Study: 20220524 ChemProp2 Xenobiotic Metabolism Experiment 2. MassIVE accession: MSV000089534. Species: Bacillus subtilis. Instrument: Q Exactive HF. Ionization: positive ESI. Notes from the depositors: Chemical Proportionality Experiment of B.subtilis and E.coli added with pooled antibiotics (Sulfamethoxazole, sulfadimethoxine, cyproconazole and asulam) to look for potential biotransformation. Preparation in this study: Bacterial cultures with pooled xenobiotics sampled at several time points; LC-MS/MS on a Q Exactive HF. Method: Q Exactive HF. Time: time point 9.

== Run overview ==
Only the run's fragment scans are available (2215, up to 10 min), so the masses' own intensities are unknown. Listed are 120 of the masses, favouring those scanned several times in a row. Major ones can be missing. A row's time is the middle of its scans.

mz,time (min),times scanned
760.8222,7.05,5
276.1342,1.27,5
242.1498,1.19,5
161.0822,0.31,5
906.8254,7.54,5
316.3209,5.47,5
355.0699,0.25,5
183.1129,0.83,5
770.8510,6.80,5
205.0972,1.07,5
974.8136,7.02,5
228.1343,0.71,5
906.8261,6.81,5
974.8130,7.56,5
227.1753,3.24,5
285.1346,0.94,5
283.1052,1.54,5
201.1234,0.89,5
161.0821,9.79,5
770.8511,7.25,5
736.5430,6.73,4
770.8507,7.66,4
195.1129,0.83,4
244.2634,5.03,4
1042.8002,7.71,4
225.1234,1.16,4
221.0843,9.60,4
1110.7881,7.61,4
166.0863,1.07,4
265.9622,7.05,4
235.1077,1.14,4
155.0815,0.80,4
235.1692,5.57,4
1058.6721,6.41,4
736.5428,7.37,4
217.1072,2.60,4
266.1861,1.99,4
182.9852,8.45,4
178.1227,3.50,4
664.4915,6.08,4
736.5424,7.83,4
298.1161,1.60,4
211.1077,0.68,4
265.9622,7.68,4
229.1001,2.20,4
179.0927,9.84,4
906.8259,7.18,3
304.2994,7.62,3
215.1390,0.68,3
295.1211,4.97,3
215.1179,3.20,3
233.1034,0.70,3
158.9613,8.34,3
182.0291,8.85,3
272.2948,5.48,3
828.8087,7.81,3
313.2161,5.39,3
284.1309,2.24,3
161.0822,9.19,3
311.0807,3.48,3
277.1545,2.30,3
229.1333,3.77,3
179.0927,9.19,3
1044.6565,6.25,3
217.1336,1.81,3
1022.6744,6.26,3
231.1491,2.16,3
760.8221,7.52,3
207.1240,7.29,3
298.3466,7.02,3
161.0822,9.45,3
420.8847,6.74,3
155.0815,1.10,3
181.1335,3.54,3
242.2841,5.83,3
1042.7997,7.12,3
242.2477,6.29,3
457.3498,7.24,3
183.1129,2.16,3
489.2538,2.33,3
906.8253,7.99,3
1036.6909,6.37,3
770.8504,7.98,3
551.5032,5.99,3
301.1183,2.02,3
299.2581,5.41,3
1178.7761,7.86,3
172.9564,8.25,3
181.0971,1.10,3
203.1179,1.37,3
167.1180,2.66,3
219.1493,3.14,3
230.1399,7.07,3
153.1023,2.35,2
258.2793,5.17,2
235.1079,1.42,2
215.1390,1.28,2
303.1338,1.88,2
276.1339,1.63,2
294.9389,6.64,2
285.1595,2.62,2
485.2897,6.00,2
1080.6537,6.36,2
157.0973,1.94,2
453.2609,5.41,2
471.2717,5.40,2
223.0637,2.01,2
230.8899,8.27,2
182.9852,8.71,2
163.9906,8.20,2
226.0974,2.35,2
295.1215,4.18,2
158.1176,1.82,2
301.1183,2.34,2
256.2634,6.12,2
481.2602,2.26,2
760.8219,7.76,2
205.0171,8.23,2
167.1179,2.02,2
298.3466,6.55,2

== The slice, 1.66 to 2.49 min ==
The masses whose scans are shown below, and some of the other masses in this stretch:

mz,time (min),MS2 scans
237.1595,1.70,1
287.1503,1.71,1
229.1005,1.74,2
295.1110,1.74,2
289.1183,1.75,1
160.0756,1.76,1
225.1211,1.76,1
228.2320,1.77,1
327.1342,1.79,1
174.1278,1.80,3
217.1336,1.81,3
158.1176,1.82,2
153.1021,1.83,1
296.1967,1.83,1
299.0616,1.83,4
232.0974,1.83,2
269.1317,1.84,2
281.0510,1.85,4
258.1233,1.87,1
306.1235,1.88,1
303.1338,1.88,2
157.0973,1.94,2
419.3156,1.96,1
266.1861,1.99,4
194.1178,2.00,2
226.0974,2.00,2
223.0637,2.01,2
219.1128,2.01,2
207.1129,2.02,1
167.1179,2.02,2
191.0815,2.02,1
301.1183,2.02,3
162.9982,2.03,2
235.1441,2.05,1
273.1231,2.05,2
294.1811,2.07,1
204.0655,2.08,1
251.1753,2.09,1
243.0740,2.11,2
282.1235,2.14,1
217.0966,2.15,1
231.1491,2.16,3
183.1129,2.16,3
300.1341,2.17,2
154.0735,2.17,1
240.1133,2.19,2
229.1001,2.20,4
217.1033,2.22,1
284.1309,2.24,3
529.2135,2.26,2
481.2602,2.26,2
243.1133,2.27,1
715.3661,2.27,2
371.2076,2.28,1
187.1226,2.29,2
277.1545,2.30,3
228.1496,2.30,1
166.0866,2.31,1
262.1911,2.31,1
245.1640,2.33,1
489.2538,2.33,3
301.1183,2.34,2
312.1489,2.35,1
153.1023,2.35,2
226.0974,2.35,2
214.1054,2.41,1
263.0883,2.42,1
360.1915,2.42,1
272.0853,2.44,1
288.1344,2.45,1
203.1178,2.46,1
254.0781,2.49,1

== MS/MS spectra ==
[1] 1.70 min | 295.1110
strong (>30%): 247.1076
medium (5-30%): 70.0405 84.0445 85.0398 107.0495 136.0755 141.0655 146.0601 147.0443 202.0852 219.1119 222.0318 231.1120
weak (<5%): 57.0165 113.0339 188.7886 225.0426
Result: [M+H]+ of C14H18N2O3S; probably CSCCC1NC(=O)C(Cc2ccc(O)cc2)NC1=O or a near isomer. Class: Carboxylic acids and derivatives.
Peaks:
  247.1076: C13H15N2O3+ loss of CH4S
  147.0443: C9H7O2+
  146.0601: C9H8NO+
  141.0655: C6H9N2O2+
  136.0755: C8H10NO+
  107.0495: C7H7O+
  85.0398: C3H5N2O+
  84.0445: C4H6NO+

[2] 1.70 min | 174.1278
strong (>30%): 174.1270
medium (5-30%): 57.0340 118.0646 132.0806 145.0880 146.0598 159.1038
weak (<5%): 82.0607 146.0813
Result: [M+H]+ of C12H15N, probably 2,2,4-Trimethyl-1,2-dihydroquinoline, CC1=CC(C)(C)Nc2ccccc21.
Structure candidates for C12H15N [M+H]+, most likely first:
  2,2,4-Trimethyl-1,2-dihydroquinoline, CC1=CC(C)(C)Nc2ccccc21, p=0.76
  none of these, p=0.24
Peaks:
  174.1270: C12H16N+ precursor
  159.1038: C11H13N+•
  145.0880: C10H11N+•
  132.0806: C9H10N+ loss of C3H6
  118.0646: C8H8N+ loss of C4H8

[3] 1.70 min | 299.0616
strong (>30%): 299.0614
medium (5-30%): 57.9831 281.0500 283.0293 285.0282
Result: Reads as metal adduct ion. This scan alone may not settle the call.

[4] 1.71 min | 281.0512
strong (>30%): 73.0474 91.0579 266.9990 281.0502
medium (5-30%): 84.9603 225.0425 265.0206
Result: Reads as siloxane background ion.

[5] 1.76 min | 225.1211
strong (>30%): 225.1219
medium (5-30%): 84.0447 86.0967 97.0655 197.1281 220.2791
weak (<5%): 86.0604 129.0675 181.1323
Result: Best ion formula, uncertain: C9H18N2NaO3+. This ion alone may not settle the call.
Peaks:
  225.1219: C9H18N2NaO3+ precursor
  181.1323: C8H18N2NaO+ loss of CO2
  97.0655: C6H9O+
  86.0967: C5H12N+
  86.0604: C4H8NO+
  84.0447: C4H6NO+

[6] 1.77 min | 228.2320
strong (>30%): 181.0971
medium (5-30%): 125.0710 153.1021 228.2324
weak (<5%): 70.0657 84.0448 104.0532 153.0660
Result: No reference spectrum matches. No formula scored well.

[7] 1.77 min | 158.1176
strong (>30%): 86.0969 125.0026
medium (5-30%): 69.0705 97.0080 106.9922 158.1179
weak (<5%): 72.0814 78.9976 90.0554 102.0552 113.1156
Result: C8H16NO2+; most likely C8H15NO2 as [M+H]+. No structure assigned.
Peaks:
  158.1179: C8H16NO2+ precursor
  90.0554: C3H8NO2+ loss of C5H8
  86.0969: C5H12N+ loss of C3H4O2
  69.0705: C5H9+ loss of C3H7NO2

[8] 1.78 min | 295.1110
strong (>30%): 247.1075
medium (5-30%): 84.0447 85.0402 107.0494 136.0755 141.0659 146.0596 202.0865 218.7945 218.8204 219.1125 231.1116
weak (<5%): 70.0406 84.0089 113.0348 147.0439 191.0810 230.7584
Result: [M+H]+ of C14H18N2O3S; probably CSCCC1NC(=O)C(Cc2ccc(O)cc2)NC1=O or a near isomer. Class: Carboxylic acids and derivatives.
Peaks:
  247.1075: C13H15N2O3+ loss of CH4S
  219.1125: C12H15N2O2+ loss of C2H4OS
  202.0865: C12H12NO2+ loss of C2H7NOS
  147.0439: C9H7O2+
  146.0596: C9H8NO+
  141.0659: C6H9N2O2+
  136.0755: C8H10NO+
  107.0494: C7H7O+
  85.0402: C3H5N2O+
  84.0447: C4H6NO+

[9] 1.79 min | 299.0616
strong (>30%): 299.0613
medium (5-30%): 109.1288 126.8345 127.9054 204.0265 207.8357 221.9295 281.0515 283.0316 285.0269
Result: Reads as metal adduct ion. This scan alone may not settle the call.

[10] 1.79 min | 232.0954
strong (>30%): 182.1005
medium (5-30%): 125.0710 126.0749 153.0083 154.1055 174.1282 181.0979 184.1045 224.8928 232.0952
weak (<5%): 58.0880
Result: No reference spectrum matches. No formula scored well. By mass alone: 125.0710 C6H9N2O+.

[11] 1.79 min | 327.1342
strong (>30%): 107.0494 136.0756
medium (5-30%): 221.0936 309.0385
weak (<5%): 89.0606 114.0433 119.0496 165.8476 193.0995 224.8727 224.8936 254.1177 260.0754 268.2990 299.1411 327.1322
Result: [M+H]+ of C18H18N2O4; probably O=C1NC(Cc2ccc(O)cc2)C(=O)NC1Cc1ccc(O)cc1 or a near isomer. Class: Carboxylic acids and derivatives.
Peaks:
  327.1322: C18H19N2O4+ precursor
  254.1177: C16H16NO2+ loss of C2H3NO2
  136.0756: C8H10NO+
  119.0496: C8H7O+
  107.0494: C7H7O+

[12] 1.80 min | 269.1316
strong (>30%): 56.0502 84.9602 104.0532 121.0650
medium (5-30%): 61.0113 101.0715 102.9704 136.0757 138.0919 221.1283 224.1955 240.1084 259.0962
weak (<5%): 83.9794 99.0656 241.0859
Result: C13H21N2O2S+; most likely C13H20N2O2S as [M+H]+. No structure assigned. Class: Carboxylic acids and derivatives.
Structure candidates for C13H20N2O2S [M+H]+, most likely first:
  CSCCC(N)C(=O)NCCc1ccc(O)cc1 (in silico), p=0.22
  none of these, p=0.78
Peaks:
  221.1283: C12H17N2O2+ loss of CH4S
  138.0919: C8H12NO+
  136.0757: C8H10NO+
  121.0650: C8H9O+
  104.0532: C4H10NS+
  101.0715: C4H9N2O+
  61.0113: C2H5S+
  56.0502: C3H6N+

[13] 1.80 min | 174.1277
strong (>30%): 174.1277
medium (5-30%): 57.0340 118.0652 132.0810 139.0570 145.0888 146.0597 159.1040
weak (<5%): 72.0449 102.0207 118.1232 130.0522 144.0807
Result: [M+H]+ of C12H15N, probably 2,2,4-Trimethyl-1,2-dihydroquinoline, CC1=CC(C)(C)Nc2ccccc21.
Structure candidates for C12H15N [M+H]+, most likely first:
  2,2,4-Trimethyl-1,2-dihydroquinoline, CC1=CC(C)(C)Nc2ccccc21, p=0.74
  none of these, p=0.26
Peaks:
  174.1277: C12H16N+ precursor
  159.1040: C11H13N+•
  145.0888: C10H11N+•
  144.0807: C10H10N+ loss of C2H6
  132.0810: C9H10N+ loss of C3H6
  118.0652: C8H8N+ loss of C4H8

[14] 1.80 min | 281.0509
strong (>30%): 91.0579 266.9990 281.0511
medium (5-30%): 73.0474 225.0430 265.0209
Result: Reads as siloxane background ion.

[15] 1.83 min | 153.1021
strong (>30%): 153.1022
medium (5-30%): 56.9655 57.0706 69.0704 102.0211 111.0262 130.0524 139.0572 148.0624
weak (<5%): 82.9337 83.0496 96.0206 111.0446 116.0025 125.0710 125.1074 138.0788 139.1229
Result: C8H13N2O+; most likely C8H12N2O as [M+H]+. No structure assigned.

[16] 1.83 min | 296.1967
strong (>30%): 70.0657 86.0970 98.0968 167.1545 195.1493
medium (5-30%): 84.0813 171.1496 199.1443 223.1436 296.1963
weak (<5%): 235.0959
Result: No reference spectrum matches. No formula scored well. Mass differences fit C5H7NO3 to 167.1545. By mass alone: 171.1496 C9H19N2O+, 167.1545 C10H19N2+, 98.0968 C6H12N+, 86.0970 C5H12N+, 84.0813 C5H10N+. Commonly read as 86.0970 (leucine or isoleucine immonium), though other structures fit.

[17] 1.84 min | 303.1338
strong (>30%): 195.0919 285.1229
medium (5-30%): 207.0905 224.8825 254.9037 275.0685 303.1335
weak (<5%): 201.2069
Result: [M+H]+ of C16H18N2O4; best candidate, uncertain: Aspergillspin B, OCC(O)C(O)CC(O)c1nccc2c1[nH]c1ccccc12.
Structure candidates for C16H18N2O4 [M+H]+, most likely first:
  Aspergillspin B, OCC(O)C(O)CC(O)c1nccc2c1[nH]c1ccccc12, p=0.53
  none of these, p=0.47
Peaks:
  303.1335: C16H19N2O4+ precursor
  285.1229: C16H17N2O3+ loss of H2O
  195.0919: C13H11N2+

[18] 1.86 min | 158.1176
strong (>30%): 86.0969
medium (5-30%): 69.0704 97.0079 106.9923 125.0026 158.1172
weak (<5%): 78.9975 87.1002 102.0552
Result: C8H16NO2+; most likely C8H15NO2 as [M+H]+. No structure assigned.
Peaks:
  158.1172: C8H16NO2+ precursor
  86.0969: C5H12N+ loss of C3H4O2
  69.0704: C5H9+ loss of C3H7NO2

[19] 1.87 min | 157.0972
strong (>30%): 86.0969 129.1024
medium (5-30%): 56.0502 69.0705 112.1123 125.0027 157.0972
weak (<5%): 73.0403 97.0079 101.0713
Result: C7H13N2O2+; most likely C7H12N2O2 as [M+H]+. No structure assigned.
Structure candidates, most likely first:
  5-isobutylhydantoin, CC(C)CC1NC(=O)NC1=O as [M+H]+, p=0.14
  5-butan-2-ylimidazolidine-2,4-dione, CCC(C)C1NC(=O)NC1=O as [M+H]+, p=0.05
  CC(C)CC(NC(N)=O)C(=O)O as [M+H-H2O]+, p=0.04
  none of these, p=0.77
Peaks:
  157.0972: C7H13N2O2+ precursor
  129.1024: C6H13N2O+ loss of CO
  86.0969: C5H12N+ loss of C2HNO2
  73.0403: C2H5N2O+ loss of C5H8O
  69.0705: C5H9+ loss of C2H4N2O2
  56.0502: C3H6N+

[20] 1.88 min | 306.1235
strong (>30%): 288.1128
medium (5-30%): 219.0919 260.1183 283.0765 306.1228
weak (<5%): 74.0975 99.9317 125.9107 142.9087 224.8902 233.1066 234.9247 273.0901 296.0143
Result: C18H16N3O2+; most likely C18H15N3O2 as [M+H]+. No structure assigned.
Peaks:
  306.1228: C18H16N3O2+ precursor
  288.1128: C18H14N3O+ loss of H2O
  260.1183: C17H14N3+ loss of CH2O2
  219.0919: C15H11N2+ loss of C3H5NO2

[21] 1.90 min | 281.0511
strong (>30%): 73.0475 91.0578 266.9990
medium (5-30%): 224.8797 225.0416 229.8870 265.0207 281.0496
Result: Reads as siloxane background ion.

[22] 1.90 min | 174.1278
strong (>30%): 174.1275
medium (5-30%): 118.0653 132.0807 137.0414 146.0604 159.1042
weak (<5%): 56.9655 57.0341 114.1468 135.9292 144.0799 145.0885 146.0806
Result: [M+H]+ of C12H15N, probably 2,2,4-Trimethyl-1,2-dihydroquinoline, CC1=CC(C)(C)Nc2ccccc21. This scan alone may not settle the call.
Structure candidates for C12H15N [M+H]+, most likely first:
  2,2,4-Trimethyl-1,2-dihydroquinoline, CC1=CC(C)(C)Nc2ccccc21, p=0.76
  none of these, p=0.24
Peaks:
  174.1275: C12H16N+ precursor
  159.1042: C11H13N+•
  145.0885: C10H11N+•
  132.0807: C9H10N+ loss of C3H6
  118.0653: C8H8N+ loss of C4H8

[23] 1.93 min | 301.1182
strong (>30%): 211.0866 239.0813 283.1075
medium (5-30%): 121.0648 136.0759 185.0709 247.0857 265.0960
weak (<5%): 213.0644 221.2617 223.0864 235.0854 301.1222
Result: [M+H]+ of C16H16N2O4; best candidate, uncertain: 3,4,5-trihydroxy-1-(9H-pyrido[3,4-b]indol-1-yl)pentan-1-one, O=C(CC(O)C(O)CO)c1nccc2c1[nH]c1ccccc12. Class: Harmala alkaloids.
Structure candidates for C16H16N2O4 [M+H]+, most likely first:
  3,4,5-trihydroxy-1-(9H-pyrido[3,4-b]indol-1-yl)pentan-1-one, O=C(CC(O)C(O)CO)c1nccc2c1[nH]c1ccccc12, p=0.63
  3,4,5-trihydroxy-2-(9H-pyrido[3,4-b]indol-1-yl)pentanal, O=CC(c1nccc2c1[nH]c1ccccc12)C(O)C(O)CO, p=0.03
  none of these, p=0.34
Peaks:
  301.1222: C16H17N2O4+ precursor
  283.1075: C16H15N2O3+ loss of H2O
  239.0813: C14H11N2O2+ loss of C2H6O2
  211.0866: C13H11N2O+ loss of C3H6O3
  185.0709: C11H9N2O+
  136.0759: C8H10NO+
  121.0648: C8H9O+

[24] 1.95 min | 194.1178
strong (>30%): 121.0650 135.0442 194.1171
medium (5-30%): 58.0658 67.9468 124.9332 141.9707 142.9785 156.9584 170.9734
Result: C11H16NO2+; most likely C11H15NO2 as [M+H]+. No structure assigned.
Peaks:
  194.1171: C11H16NO2+ precursor
  135.0442: C8H7O2+ loss of C3H9N
  121.0650: C8H9O+ loss of C3H7NO
  58.0658: C3H8N+

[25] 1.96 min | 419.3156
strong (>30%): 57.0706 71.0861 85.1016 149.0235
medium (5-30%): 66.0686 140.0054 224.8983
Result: C26H43O4+; most likely C26H42O4 as [M+H]+. No structure assigned. Class: Benzene and substituted derivatives.
Peaks:
  149.0235: C8H5O3+
  85.1016: C6H13+
  71.0861: C5H11+
  57.0706: C4H9+

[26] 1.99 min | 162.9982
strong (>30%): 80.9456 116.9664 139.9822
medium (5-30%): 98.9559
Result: Reads as inorganic or metal-containing ion.

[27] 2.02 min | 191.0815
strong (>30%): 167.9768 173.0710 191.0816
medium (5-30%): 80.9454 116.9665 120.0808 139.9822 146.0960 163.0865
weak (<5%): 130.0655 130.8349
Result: Best ion formula, uncertain: C10H11N2O2+. This ion alone may not settle the call.
Peaks:
  191.0816: C10H11N2O2+ precursor
  173.0710: C10H9N2O+ loss of H2O
  163.0865: C9H11N2O+ loss of CO
  120.0808: C8H10N+ loss of C2HNO2

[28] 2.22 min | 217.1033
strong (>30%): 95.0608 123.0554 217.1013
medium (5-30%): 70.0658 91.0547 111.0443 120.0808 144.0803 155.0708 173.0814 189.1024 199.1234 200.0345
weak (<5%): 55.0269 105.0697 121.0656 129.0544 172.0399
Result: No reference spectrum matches. No formula scored well. By mass alone: 91.0547 C7H7+. Commonly read as 91.0547 (benzyl or tropylium), though other structures fit.

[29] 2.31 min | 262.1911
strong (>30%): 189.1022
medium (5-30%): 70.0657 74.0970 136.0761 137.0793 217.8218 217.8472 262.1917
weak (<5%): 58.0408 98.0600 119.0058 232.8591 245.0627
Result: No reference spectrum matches. Tentative formulas, best first: C15H24N3O+, score 0.23. By mass alone: 136.0761 C8H10NO+.

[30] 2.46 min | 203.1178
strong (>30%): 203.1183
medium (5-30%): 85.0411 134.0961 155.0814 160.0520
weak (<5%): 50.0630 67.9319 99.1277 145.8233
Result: Best ion formula, uncertain: C12H15N2O+.

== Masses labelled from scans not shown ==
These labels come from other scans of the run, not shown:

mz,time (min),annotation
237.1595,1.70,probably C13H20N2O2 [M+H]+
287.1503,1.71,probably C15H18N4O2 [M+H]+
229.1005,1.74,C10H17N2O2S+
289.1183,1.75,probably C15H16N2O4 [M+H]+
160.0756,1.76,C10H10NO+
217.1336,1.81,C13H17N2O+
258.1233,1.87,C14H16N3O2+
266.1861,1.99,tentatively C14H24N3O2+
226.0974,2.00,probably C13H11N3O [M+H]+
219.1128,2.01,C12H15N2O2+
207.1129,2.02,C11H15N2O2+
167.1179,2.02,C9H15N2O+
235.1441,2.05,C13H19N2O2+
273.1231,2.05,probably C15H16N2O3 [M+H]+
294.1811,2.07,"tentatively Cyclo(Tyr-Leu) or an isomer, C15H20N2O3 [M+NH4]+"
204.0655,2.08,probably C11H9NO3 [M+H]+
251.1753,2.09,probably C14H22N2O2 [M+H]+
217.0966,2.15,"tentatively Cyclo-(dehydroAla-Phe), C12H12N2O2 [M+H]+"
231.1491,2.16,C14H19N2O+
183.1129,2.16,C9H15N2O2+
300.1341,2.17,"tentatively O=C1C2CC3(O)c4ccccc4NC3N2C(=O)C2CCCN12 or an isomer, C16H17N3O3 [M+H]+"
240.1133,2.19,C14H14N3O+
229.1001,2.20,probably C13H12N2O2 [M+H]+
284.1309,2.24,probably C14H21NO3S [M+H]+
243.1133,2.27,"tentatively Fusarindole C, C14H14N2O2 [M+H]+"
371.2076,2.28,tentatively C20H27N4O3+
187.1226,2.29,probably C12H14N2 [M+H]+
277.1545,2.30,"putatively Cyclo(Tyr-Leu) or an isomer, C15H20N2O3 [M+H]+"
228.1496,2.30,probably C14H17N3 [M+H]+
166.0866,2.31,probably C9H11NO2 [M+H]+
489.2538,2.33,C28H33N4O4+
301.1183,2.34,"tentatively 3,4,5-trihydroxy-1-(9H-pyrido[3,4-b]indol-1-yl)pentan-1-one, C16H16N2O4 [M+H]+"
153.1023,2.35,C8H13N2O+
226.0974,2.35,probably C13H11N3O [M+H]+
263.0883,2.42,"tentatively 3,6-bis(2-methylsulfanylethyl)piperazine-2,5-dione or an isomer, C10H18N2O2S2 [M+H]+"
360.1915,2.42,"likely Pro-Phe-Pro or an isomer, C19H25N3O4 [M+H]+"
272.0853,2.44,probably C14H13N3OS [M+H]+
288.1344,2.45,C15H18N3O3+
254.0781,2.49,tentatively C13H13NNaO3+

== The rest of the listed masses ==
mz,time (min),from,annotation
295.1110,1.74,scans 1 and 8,"likely CSCCC1NC(=O)C(Cc2ccc(O)cc2)NC1=O or an isomer, C14H18N2O3S [M+H]+"
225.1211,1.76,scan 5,tentatively C9H18N2NaO3+
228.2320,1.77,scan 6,not assigned
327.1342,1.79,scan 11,"likely O=C1NC(Cc2ccc(O)cc2)C(=O)NC1Cc1ccc(O)cc1 or an isomer, C18H18N2O4 [M+H]+"
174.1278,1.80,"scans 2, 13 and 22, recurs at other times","likely 2,2,4-Trimethyl-1,2-dihydroquinoline, C12H15N [M+H]+, usually a lab contaminant (perhaps background, or a peak's tail)"
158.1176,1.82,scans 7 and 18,probably C8H15NO2 [M+H]+
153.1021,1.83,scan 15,probably C8H12N2O [M+H]+
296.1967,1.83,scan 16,not assigned
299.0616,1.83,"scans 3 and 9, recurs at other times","probably a metal adduct ion (perhaps background, or a peak's tail)"
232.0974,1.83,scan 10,not assigned
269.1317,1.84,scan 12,probably C13H20N2O2S [M+H]+
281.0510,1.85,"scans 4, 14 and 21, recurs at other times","probably a siloxane background ion (perhaps background, or a peak's tail)"
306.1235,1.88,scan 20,probably C18H15N3O2 [M+H]+
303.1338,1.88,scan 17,"tentatively Aspergillspin B, C16H18N2O4 [M+H]+"
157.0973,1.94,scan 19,probably C7H12N2O2 [M+H]+
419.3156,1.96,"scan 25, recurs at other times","probably C26H42O4 [M+H]+ (perhaps background, or a peak's tail)"
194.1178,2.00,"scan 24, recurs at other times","probably C11H15NO2 [M+H]+ (perhaps background, or a peak's tail)"
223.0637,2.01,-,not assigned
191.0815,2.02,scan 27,tentatively C10H11N2O2+
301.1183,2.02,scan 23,"tentatively 3,4,5-trihydroxy-1-(9H-pyrido[3,4-b]indol-1-yl)pentan-1-one, C16H16N2O4 [M+H]+"
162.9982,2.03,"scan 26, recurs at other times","probably an inorganic or metal-containing ion (perhaps background, or a peak's tail)"
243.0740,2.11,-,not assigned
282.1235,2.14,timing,probably [M+H-H2O]+ of the molecule that gives 300.1341 (tentatively O=C1C2CC3(O)c4ccccc4NC3N2C(=O)C2CCCN12 or an isomer)
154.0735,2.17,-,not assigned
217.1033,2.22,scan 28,not assigned
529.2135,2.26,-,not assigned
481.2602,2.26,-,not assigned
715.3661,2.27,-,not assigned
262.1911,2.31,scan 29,not assigned
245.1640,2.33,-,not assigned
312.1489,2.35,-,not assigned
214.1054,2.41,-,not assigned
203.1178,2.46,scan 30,tentatively C12H15N2O+

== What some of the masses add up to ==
- At 2.17 min, 2 masses probably come from one molecule, tentatively O=C1C2CC3(O)c4ccccc4NC3N2C(=O)C2CCCN12 or an isomer (C16H17N3O3): 300.1341 [M+H]+ and 282.1235 [M+H-H2O]+.